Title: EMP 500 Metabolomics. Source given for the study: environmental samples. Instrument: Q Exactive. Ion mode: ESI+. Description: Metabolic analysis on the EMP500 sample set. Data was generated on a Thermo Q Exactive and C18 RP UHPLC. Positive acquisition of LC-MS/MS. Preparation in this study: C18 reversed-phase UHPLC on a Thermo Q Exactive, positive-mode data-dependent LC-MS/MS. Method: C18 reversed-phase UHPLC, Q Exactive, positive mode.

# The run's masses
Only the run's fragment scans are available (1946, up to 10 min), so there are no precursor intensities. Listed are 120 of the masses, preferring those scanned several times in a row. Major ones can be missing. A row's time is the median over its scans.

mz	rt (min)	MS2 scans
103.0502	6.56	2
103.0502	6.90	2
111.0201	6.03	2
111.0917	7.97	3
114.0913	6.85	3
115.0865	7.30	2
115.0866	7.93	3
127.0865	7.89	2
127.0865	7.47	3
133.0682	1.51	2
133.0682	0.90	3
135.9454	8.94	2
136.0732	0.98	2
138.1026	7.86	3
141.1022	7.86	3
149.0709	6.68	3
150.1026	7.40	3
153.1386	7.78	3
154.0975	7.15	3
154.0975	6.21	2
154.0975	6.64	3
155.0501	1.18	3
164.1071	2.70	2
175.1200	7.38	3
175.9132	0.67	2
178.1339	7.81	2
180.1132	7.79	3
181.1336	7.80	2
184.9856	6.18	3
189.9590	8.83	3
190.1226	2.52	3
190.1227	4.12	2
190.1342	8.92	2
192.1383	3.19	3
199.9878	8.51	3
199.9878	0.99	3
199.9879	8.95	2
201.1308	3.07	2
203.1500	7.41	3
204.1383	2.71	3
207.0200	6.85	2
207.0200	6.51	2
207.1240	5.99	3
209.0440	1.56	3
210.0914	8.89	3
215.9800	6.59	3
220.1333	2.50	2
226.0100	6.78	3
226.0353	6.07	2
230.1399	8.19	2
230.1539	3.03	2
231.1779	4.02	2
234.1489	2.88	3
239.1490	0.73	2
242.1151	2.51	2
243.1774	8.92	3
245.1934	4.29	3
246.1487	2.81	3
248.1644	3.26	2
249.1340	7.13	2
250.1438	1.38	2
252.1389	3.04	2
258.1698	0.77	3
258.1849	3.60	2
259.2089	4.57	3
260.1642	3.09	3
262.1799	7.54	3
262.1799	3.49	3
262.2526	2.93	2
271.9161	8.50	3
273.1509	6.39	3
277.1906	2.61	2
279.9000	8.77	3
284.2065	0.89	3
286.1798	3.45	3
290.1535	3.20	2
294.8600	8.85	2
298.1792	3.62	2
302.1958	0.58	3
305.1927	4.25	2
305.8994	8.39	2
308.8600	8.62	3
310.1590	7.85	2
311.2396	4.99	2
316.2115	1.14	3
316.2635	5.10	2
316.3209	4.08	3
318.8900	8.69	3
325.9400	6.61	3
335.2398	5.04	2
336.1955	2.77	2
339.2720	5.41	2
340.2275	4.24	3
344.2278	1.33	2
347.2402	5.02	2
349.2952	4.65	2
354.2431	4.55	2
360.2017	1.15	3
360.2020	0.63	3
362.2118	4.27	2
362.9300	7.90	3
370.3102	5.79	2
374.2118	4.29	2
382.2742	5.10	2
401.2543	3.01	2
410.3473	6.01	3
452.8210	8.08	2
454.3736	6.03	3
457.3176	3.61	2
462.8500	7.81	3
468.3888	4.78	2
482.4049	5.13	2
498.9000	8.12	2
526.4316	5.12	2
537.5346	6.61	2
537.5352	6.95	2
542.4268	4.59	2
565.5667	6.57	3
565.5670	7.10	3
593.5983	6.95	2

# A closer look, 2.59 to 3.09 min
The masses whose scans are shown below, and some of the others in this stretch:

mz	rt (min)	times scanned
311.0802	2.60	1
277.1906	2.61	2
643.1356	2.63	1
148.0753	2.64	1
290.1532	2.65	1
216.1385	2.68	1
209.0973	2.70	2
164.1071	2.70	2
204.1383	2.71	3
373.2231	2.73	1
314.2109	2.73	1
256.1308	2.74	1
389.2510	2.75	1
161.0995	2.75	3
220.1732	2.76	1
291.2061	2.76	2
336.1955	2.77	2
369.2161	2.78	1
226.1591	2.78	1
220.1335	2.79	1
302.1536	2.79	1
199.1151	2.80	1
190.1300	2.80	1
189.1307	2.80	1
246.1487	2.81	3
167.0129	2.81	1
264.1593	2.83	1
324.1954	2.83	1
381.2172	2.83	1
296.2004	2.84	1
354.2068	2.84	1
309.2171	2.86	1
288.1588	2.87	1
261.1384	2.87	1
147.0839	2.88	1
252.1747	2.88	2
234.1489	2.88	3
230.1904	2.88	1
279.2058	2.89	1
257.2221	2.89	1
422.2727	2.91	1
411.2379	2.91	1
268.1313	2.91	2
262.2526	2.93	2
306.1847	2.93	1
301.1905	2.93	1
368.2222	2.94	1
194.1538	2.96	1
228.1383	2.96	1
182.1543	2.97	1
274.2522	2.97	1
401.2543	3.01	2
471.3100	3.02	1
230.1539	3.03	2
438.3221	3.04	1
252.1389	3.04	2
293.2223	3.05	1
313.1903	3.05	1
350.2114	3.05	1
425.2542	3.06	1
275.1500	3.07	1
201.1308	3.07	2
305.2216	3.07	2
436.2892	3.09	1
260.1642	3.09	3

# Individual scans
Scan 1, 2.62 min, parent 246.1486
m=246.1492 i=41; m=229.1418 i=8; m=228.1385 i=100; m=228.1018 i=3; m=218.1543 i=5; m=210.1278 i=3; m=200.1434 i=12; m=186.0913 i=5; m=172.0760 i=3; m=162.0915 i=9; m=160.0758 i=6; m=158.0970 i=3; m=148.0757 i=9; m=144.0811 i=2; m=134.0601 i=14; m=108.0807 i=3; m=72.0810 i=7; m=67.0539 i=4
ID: The ion is C15H20NO2+.
Assigned peaks:
- 72.0810 = C4H10N+ (loss of C11H10O2)
- 134.0601 = C8H8NO+ (loss of C7H12O)
- 148.0757 = C9H10NO+ (loss of C6H10O)
- 160.0758 = C10H10NO+ (loss of C5H10O)
- 162.0915 = C10H12NO+ (loss of C5H8O)
- 186.0913 = C12H12NO+ (loss of C3H8O)
- 200.1434 = C14H18N+ (loss of CH2O2)
- 218.1543 = C14H20NO+ (loss of CO)
- 228.1385 = C15H18NO+ (loss of H2O)
- 246.1492 = precursor

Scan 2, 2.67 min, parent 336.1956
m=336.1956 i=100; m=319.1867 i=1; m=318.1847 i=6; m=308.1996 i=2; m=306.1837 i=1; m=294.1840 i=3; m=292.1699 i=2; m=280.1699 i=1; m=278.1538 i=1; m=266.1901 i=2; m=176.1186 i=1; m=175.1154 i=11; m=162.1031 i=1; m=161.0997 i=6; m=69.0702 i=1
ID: Ion formula probably C22H26NO2+. A better scan would help confirm this.

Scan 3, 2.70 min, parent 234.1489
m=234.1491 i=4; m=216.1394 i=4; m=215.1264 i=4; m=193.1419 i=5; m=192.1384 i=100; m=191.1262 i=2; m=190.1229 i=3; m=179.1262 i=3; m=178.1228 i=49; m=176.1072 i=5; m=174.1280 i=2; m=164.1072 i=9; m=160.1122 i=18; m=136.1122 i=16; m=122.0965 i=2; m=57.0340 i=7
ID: The ion is C14H20NO2+.
Assigned peaks:
- 57.0340 = C3H5O+ (loss of C11H15NO)
- 136.1122 = C9H14N+ (loss of C5H6O2)
- 160.1122 = C11H14N+ (loss of C3H6O2)
- 164.1072 = C10H14NO+ (loss of C4H6O)
- 176.1072 = C11H14NO+ (loss of C3H6O)
- 178.1228 = C11H16NO+ (loss of C3H4O)
- 192.1384 = C12H18NO+ (loss of C2H2O)
- 216.1394 = C14H18NO+ (loss of H2O)
- 234.1491 = precursor

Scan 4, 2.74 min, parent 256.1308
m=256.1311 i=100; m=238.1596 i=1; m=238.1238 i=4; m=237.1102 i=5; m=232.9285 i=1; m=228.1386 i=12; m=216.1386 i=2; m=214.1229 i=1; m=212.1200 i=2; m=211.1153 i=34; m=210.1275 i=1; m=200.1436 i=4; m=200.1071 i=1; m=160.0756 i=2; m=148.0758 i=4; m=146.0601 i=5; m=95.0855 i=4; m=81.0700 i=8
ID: The ion is C14H19NNaO2+. Another ion of the same compound would help confirm this.

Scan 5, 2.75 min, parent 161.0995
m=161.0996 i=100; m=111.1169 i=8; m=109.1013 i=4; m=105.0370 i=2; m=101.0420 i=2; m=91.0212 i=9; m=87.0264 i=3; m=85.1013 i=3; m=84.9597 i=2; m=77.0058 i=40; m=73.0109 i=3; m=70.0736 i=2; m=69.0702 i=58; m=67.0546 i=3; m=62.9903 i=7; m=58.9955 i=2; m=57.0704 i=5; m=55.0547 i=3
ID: Ion C8H17OS+, likely [M+H]+ of C8H16OS; structure open.
Assigned peaks:
- 55.0547 = C4H7+ (loss of C4H10OS)
- 57.0704 = C4H9+ (loss of C4H8OS)
- 62.9903 = CH3OS+ (loss of C7H14)
- 67.0546 = C5H7+
- 69.0702 = C5H9+ (loss of C3H8OS)
- 73.0109 = C3H5S+ (loss of C5H12O)
- 77.0058 = C2H5OS+ (loss of C6H12)
- 85.1013 = C6H13+ (loss of C2H4OS)
- 87.0264 = C4H7S+ (loss of C4H10O)
- 91.0212 = C3H7OS+ (loss of C5H10)
- 109.1013 = C8H13+
- 111.1169 = C8H15+ (loss of H2OS)
- 161.0996 = precursor
Possible structures for C8H16OS [M+H]+ (probability):
- 1-sulfinyloctane, CCCCCCCC=S=O: 0.22
- 3-butyl-1-oxido-2,3,4,5-tetrahydrothiophen-1-ium, CCCCC1CC[S+]([O-])C1: 0.04
- 2,4,6-trimethylthiane 1-oxide, CC1CC(C)S(=O)C(C)C1: 0.04
- not listed: 0.70

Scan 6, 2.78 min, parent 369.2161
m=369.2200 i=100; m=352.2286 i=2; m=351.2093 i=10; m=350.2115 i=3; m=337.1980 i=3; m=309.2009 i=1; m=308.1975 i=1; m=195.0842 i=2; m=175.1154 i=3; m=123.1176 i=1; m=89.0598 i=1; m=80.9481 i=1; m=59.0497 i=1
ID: Low-mass fragments fit 123.1176 C9H15+, 89.0598 C4H9O2+, 59.0497 C3H7O+. No confident formula. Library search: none.

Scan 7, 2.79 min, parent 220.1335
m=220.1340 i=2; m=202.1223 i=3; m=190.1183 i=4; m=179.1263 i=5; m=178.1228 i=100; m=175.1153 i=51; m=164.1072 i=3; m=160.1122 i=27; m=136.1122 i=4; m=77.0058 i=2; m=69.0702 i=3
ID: Ion C13H18NO2+, likely [M+H]+ of C13H17NO2; structure open.
Assigned peaks:
- 136.1122 = C9H14N+ (loss of C4H4O2)
- 160.1122 = C11H14N+ (loss of C2H4O2)
- 178.1228 = C11H16NO+ (loss of C2H2O)
- 220.1340 = precursor

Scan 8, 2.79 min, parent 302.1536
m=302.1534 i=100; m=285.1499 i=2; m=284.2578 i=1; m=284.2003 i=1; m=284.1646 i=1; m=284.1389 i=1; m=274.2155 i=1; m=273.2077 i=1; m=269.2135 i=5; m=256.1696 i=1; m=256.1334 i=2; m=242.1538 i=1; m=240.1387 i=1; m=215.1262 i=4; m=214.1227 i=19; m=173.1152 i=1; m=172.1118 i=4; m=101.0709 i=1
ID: Ranked ion formulas (unconfirmed): C21H20NO+, score 0.71. Top candidate: [M+H]+ of C21H19NO. If C21H20NO+: assigned ions: 214.1227 C14H16NO+, 172.1118 C12H14N+. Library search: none.

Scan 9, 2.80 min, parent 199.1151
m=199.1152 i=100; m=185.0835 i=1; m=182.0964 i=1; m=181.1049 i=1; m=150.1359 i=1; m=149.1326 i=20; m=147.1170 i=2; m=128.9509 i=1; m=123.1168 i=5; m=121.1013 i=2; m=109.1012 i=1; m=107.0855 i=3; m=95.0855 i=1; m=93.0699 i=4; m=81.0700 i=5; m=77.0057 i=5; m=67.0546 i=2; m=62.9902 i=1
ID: The ion is C11H19OS+.
Assigned peaks:
- 62.9902 = CH3OS+ (loss of C10H16)
- 67.0546 = C5H7+ (loss of C6H12OS)
- 77.0057 = C2H5OS+ (loss of C9H14)
- 81.0700 = C6H9+ (loss of C5H10OS)
- 93.0699 = C7H9+ (loss of C4H10OS)
- 95.0855 = C7H11+ (loss of C4H8OS)
- 107.0855 = C8H11+ (loss of C3H8OS)
- 109.1012 = C8H13+ (loss of C3H6OS)
- 121.1013 = C9H13+ (loss of C2H6OS)
- 123.1168 = C9H15+ (loss of C2H4OS)
- 147.1170 = C11H15+
- 149.1326 = C11H17+ (loss of H2OS)
- 181.1049 = C11H17S+ (loss of H2O)
- 199.1152 = precursor

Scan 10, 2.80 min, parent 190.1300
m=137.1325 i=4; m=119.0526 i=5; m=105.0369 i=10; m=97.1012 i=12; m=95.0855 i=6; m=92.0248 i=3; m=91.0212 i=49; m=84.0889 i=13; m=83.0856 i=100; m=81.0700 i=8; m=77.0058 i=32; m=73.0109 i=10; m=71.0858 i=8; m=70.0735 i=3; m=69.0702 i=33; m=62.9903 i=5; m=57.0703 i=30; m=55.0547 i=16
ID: Low-mass fragments fit 97.1012 C7H13+, 95.0855 C7H11+, 83.0856 C6H11+, 81.0700 C6H9+, 71.0858 C5H11+, 69.0702 C5H9+, 57.0703 C4H9+, 55.0547 C4H7+. No confident formula. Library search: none.

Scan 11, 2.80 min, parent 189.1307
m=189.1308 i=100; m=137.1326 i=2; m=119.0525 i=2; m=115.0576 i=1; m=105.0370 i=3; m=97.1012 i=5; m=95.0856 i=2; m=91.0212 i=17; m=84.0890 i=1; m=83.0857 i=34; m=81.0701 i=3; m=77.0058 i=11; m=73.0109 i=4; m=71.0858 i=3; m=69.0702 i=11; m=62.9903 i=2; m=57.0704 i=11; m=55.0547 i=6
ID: Ion C10H21OS+, likely [M+H]+ of C10H20OS; structure open.
Assigned peaks:
- 55.0547 = C4H7+ (loss of C6H14OS)
- 57.0704 = C4H9+ (loss of C6H12OS)
- 62.9903 = CH3OS+ (loss of C9H18)
- 69.0702 = C5H9+ (loss of C5H12OS)
- 71.0858 = C5H11+ (loss of C5H10OS)
- 73.0109 = C3H5S+ (loss of C7H16O)
- 77.0058 = C2H5OS+ (loss of C8H16)
- 81.0701 = C6H9+
- 83.0857 = C6H11+ (loss of C4H10OS)
- 91.0212 = C3H7OS+ (loss of C7H14)
- 95.0856 = C7H11+
- 97.1012 = C7H13+ (loss of C3H8OS)
- 105.0370 = C4H9OS+ (loss of C6H12)
- 119.0525 = C5H11OS+ (loss of C5H10)
- 137.1326 = C10H17+
- 189.1308 = precursor

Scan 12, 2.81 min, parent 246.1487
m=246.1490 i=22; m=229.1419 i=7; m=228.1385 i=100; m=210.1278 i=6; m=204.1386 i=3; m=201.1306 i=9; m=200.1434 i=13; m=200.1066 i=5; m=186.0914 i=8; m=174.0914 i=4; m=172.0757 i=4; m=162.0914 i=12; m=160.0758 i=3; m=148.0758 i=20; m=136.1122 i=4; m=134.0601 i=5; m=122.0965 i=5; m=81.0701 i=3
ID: The ion is C15H20NO2+.
Assigned peaks:
- 122.0965 = C8H12N+ (loss of C7H8O2)
- 134.0601 = C8H8NO+ (loss of C7H12O)
- 136.1122 = C9H14N+ (loss of C6H6O2)
- 148.0758 = C9H10NO+ (loss of C6H10O)
- 162.0914 = C10H12NO+ (loss of C5H8O)
- 172.0757 = C11H10NO+ (loss of C4H10O)
- 186.0914 = C12H12NO+ (loss of C3H8O)
- 200.1066 = C13H14NO+ (loss of C2H6O)
- 200.1434 = C14H18N+ (loss of CH2O2)
- 210.1278 = C15H16N+ (loss of 2 H2O)
- 228.1385 = C15H18NO+ (loss of H2O)
- 246.1490 = precursor

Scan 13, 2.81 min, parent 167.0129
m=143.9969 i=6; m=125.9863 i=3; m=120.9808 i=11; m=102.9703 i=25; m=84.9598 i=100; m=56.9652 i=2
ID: Reads as inorganic or metal-containing ion.

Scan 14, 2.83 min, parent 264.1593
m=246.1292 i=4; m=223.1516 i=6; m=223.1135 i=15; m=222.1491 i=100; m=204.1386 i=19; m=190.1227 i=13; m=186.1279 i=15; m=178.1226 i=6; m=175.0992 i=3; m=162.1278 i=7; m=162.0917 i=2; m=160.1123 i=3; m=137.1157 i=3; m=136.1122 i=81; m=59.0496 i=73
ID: The ion is C15H22NO3+.
Assigned peaks:
- 59.0496 = C3H7O+
- 136.1122 = C9H14N+ (loss of C6H8O3)
- 162.1278 = C11H16N+ (loss of C4H6O3)
- 178.1226 = C11H16NO+ (loss of C4H6O2)
- 186.1279 = C13H16N+ (loss of C2H6O3)
- 190.1227 = C12H16NO+ (loss of C3H6O2)
- 204.1386 = C13H18NO+ (loss of C2H4O2)
- 222.1491 = C13H20NO2+ (loss of C2H2O)

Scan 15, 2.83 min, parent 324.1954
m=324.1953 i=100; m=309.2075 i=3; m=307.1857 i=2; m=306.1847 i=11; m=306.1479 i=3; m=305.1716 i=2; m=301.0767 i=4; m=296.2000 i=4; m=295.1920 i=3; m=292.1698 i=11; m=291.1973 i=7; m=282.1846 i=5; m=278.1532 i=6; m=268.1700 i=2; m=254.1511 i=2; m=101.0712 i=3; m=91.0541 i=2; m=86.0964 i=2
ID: Ion formula probably C21H26NO2+.
Assigned peaks:
- 86.0964 = C5H12N+
- 91.0541 = C7H7+
- 268.1700 = C18H22NO+ (loss of C3H4O)
- 278.1532 = C19H20NO+ (loss of C2H6O)
- 282.1846 = C19H24NO+ (loss of C2H2O)
- 292.1698 = C20H22NO+ (loss of CH4O)
- 295.1920 = C20H25NO+•
- 296.2000 = C20H26NO+ (loss of CO)
- 306.1847 = C21H24NO+ (loss of H2O)
- 324.1953 = precursor

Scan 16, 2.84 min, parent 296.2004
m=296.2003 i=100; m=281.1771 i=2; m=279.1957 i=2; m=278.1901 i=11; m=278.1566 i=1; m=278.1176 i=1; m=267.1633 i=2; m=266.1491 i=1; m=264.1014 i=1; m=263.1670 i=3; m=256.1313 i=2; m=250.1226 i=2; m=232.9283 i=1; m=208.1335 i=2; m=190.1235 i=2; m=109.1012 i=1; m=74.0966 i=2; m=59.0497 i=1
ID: The ion is C20H26NO+.
Assigned peaks:
- 59.0497 = C3H7O+
- 74.0966 = C4H12N+
- 109.1012 = C8H13+ (loss of C12H13NO)
- 190.1235 = C12H16NO+ (loss of C8H10)
- 263.1670 = C19H21N+•
- 267.1633 = C18H21NO+•
- 278.1901 = C20H24N+ (loss of H2O)
- 281.1771 = C19H23NO+•
- 296.2003 = precursor

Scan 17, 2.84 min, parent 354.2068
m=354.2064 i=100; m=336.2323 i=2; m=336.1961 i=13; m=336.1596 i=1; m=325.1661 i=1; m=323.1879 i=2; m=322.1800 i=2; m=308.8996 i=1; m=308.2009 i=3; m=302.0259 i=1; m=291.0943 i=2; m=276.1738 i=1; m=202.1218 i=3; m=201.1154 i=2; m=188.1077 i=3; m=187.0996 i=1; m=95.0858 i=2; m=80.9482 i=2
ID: The ion is C22H28NO3+.
Assigned peaks:
- 95.0858 = C7H11+
- 188.1077 = C12H14NO+ (loss of C10H14O2)
- 201.1154 = C13H15NO+•
- 202.1218 = C13H16NO+ (loss of C9H12O2)
- 276.1738 = C20H22N+ (loss of C2H6O3)
- 308.2009 = C21H26NO+ (loss of CH2O2)
- 322.1800 = C21H24NO2+ (loss of CH4O)
- 323.1879 = C21H25NO2+•
- 336.1961 = C22H26NO2+ (loss of H2O)
- 354.2064 = precursor

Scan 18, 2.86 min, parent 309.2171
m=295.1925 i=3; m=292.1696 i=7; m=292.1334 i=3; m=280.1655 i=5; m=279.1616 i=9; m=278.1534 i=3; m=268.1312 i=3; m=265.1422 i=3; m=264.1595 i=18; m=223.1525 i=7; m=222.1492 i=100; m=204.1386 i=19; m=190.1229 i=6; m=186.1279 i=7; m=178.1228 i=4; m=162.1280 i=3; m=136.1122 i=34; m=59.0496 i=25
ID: Ion C17H29N2O3+, likely [M+H]+ of C17H28N2O3; structure open.
Assigned peaks:
- 59.0496 = C3H7O+
- 136.1122 = C9H14N+ (loss of C8H15NO3)
- 178.1228 = C11H16NO+ (loss of C6H13NO2)
- 190.1229 = C12H16NO+ (loss of C5H13NO2)
- 204.1386 = C13H18NO+ (loss of C4H11NO2)
- 222.1492 = C13H20NO2+ (loss of C4H9NO)
- 264.1595 = C15H22NO3+ (loss of C2H7N)

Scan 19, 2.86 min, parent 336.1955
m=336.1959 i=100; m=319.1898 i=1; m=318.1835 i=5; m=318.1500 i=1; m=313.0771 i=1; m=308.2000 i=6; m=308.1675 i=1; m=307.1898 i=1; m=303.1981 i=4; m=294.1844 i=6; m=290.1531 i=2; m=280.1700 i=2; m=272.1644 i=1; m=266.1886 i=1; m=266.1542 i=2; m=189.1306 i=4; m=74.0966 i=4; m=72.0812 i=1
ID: Ion formula probably C22H26NO2+. A better scan would help confirm this.
Assigned peaks:
- 72.0812 = C4H10N+
- 74.0966 = C4H12N+
- 266.1542 = C18H20NO+ (loss of C4H6O)
- 272.1644 = C17H22NO2+ (loss of C5H4)
- 280.1700 = C19H22NO+ (loss of C3H4O)
- 290.1531 = C20H20NO+ (loss of C2H6O)
- 294.1844 = C20H24NO+ (loss of C2H2O)
- 308.2000 = C21H26NO+ (loss of CO)
- 336.1959 = precursor

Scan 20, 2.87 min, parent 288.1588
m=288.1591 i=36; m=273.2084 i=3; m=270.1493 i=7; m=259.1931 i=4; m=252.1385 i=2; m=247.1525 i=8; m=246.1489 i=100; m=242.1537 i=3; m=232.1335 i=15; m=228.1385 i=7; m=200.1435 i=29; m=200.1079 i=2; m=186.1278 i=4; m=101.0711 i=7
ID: Ion C17H22NO3+, likely [M+H]+ of C17H21NO3; structure open.
Assigned peaks:
- 186.1278 = C13H16N+ (loss of C4H6O3)
- 200.1435 = C14H18N+ (loss of C3H4O3)
- 228.1385 = C15H18NO+ (loss of C2H4O2)
- 232.1335 = C14H18NO2+ (loss of C3H4O)
- 246.1489 = C15H20NO2+ (loss of C2H2O)
- 270.1493 = C17H20NO2+ (loss of H2O)
- 288.1591 = precursor

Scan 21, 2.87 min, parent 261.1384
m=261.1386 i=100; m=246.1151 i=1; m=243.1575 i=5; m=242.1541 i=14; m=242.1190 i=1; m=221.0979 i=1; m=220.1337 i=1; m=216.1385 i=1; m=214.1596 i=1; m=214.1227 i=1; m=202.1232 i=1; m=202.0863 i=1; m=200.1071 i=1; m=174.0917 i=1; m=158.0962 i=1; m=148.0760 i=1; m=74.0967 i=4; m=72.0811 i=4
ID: Low-mass fragments fit 74.0967 C4H12N+, 72.0811 C4H10N+. No confident formula. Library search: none.

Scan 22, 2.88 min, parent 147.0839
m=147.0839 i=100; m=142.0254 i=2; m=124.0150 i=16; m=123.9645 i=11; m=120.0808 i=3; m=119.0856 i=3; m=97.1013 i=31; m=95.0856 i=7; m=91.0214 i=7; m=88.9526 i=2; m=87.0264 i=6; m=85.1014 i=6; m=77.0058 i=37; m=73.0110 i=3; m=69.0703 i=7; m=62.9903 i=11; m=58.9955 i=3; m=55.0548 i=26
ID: Ion C7H15OS+, likely [M+H]+ of C7H14OS; structure open.
Assigned peaks:
- 55.0548 = C4H7+ (loss of C3H8OS)
- 58.9955 = C2H3S+ (loss of C5H12O)
- 62.9903 = CH3OS+ (loss of C6H12)
- 69.0703 = C5H9+ (loss of C2H6OS)
- 73.0110 = C3H5S+ (loss of C4H10O)
- 77.0058 = C2H5OS+ (loss of C5H10)
- 85.1014 = C6H13+ (loss of CH2OS)
- 87.0264 = C4H7S+ (loss of C3H8O)
- 91.0214 = C3H7OS+ (loss of C4H8)
- 95.0856 = C7H11+
- 97.1013 = C7H13+ (loss of H2OS)
- 147.0839 = precursor

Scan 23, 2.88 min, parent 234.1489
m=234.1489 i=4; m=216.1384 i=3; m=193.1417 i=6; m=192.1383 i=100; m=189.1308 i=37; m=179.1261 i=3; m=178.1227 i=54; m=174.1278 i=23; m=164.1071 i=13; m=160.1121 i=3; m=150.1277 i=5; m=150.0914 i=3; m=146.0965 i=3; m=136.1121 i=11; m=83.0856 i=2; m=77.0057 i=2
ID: The ion is C14H20NO2+.
Assigned peaks:
- 136.1121 = C9H14N+ (loss of C5H6O2)
- 150.1277 = C10H16N+ (loss of C4H4O2)
- 164.1071 = C10H14NO+ (loss of C4H6O)
- 174.1278 = C12H16N+ (loss of C2H4O2)
- 178.1227 = C11H16NO+ (loss of C3H4O)
- 192.1383 = C12H18NO+ (loss of C2H2O)
- 234.1489 = precursor

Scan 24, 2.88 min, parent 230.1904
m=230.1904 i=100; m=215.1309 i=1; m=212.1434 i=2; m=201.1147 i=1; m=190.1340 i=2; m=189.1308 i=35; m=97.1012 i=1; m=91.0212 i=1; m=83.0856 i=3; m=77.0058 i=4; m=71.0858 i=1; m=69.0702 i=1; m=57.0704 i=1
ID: The ion is C16H24N+. A better scan would help confirm this.

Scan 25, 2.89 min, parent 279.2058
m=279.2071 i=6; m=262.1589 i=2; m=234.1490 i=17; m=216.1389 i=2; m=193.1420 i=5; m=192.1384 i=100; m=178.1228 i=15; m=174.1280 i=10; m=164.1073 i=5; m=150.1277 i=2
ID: Ion formula probably C16H27N2O2+.
Assigned peaks:
- 164.1073 = C10H14NO+ (loss of C6H13NO)
- 174.1280 = C12H16N+ (loss of C4H11NO2)
- 178.1228 = C11H16NO+ (loss of C5H11NO)
- 192.1384 = C12H18NO+ (loss of C4H9NO)
- 234.1490 = C14H20NO2+ (loss of C2H7N)
- 279.2071 = precursor

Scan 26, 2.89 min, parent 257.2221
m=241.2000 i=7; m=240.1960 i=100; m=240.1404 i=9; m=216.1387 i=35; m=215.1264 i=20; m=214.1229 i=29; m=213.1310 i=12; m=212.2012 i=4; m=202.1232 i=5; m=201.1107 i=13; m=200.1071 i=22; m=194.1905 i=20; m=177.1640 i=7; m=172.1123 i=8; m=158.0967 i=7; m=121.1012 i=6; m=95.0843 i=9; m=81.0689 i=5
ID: Ion formula probably C14H29N2O2+.

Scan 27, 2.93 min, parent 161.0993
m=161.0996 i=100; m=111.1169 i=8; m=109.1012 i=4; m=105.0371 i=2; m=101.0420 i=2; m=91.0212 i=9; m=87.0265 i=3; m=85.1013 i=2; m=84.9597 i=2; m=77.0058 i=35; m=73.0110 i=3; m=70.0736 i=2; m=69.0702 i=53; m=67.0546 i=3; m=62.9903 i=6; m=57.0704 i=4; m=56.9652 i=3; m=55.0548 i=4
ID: Ion C8H17OS+, likely [M+H]+ of C8H16OS; structure open.
Assigned peaks:
- 55.0548 = C4H7+ (loss of C4H10OS)
- 57.0704 = C4H9+ (loss of C4H8OS)
- 62.9903 = CH3OS+ (loss of C7H14)
- 67.0546 = C5H7+
- 69.0702 = C5H9+ (loss of C3H8OS)
- 73.0110 = C3H5S+ (loss of C5H12O)
- 77.0058 = C2H5OS+ (loss of C6H12)
- 85.1013 = C6H13+ (loss of C2H4OS)
- 87.0265 = C4H7S+ (loss of C4H10O)
- 91.0212 = C3H7OS+ (loss of C5H10)
- 101.0420 = C5H9S+ (loss of C3H8O)
- 105.0371 = C4H9OS+ (loss of C4H8)
- 109.1012 = C8H13+
- 111.1169 = C8H15+ (loss of H2OS)
- 161.0996 = precursor
Possible structures for C8H16OS [M+H]+ (probability):
- 1-sulfinyloctane, CCCCCCCC=S=O: 0.22
- 3-butyl-1-oxido-2,3,4,5-tetrahydrothiophen-1-ium, CCCCC1CC[S+]([O-])C1: 0.04
- 2,4,6-trimethylthiane 1-oxide, CC1CC(C)S(=O)C(C)C1: 0.04
- not listed: 0.70

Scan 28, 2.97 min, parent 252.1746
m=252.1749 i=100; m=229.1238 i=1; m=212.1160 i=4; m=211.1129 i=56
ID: Ion formula probably C18H22N+. Possibly formed in the source.

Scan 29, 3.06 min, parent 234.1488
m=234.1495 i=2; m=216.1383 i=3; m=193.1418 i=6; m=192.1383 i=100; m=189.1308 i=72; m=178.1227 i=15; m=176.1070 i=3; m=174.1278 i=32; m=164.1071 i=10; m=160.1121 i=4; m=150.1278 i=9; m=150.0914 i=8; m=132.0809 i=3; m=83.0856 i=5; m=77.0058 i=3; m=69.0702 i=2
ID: The ion is C14H20NO2+.
Assigned peaks:
- 83.0856 = C6H11+ (loss of C8H9NO2)
- 150.0914 = C9H12NO+ (loss of C5H8O)
- 150.1278 = C10H16N+ (loss of C4H4O2)
- 164.1071 = C10H14NO+ (loss of C4H6O)
- 174.1278 = C12H16N+ (loss of C2H4O2)
- 178.1227 = C11H16NO+ (loss of C3H4O)
- 192.1383 = C12H18NO+ (loss of C2H2O)
- 234.1495 = precursor

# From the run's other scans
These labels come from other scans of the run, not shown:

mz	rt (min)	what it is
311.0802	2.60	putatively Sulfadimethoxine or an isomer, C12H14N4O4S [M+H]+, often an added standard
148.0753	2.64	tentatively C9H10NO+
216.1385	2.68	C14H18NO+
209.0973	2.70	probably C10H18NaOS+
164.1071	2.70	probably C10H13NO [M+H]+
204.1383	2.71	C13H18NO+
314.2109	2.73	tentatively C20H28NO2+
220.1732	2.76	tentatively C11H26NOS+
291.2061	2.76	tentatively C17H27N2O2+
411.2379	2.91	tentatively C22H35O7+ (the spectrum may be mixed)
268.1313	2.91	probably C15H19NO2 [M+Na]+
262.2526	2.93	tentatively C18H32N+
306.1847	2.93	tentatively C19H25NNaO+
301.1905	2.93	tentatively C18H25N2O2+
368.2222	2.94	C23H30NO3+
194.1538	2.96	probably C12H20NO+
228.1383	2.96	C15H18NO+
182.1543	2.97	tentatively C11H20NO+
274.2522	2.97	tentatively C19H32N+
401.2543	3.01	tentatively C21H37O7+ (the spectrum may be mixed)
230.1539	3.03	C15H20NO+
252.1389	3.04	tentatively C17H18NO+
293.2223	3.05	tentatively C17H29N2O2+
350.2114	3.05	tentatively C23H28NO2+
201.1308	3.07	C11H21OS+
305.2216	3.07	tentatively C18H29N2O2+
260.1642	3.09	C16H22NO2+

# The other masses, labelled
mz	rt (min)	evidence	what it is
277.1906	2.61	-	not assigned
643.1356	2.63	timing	probably [2M+Na]+ of the molecule that gives 311.0802 (putatively Sulfadimethoxine or an isomer), often an added standard
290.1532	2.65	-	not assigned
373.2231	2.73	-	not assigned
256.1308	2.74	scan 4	probably C14H19NNaO2+
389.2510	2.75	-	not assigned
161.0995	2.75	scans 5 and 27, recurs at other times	probably C8H16OS [M+H]+ (perhaps background, or a peak's tail)
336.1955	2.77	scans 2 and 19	tentatively C22H26NO2+
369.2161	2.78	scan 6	not assigned
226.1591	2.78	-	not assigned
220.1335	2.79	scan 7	probably C13H17NO2 [M+H]+
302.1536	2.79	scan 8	not assigned
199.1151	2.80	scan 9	C11H19OS+
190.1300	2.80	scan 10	not assigned
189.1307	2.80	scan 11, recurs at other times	probably C10H20OS [M+H]+ (perhaps background, or a peak's tail)
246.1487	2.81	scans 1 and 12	C15H20NO2+
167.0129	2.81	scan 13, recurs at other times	probably an inorganic or metal-containing ion (perhaps background, or a peak's tail)
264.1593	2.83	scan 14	C15H22NO3+
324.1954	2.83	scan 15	tentatively C21H26NO2+
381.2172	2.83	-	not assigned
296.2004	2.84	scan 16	C20H26NO+
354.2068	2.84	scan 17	C22H28NO3+
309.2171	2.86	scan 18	probably C17H28N2O3 [M+H]+
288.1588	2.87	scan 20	probably C17H21NO3 [M+H]+
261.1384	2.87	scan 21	not assigned
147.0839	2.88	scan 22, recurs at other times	probably C7H14OS [M+H]+ (perhaps background, or a peak's tail)
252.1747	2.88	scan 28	tentatively C18H22N+
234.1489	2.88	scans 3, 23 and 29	C14H20NO2+
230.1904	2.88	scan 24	probably C16H24N+
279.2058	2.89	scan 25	tentatively C16H27N2O2+
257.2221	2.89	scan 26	tentatively C14H29N2O2+
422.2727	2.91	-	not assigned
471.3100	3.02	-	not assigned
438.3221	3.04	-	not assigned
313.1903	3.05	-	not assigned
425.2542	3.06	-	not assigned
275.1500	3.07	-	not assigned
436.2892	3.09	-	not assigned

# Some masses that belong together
- At 2.60 min, 2 masses probably come from one molecule, putatively Sulfadimethoxine or an isomer (C12H14N4O4S), often an added standard: 311.0802 [M+H]+ and 643.1356 [2M+Na]+.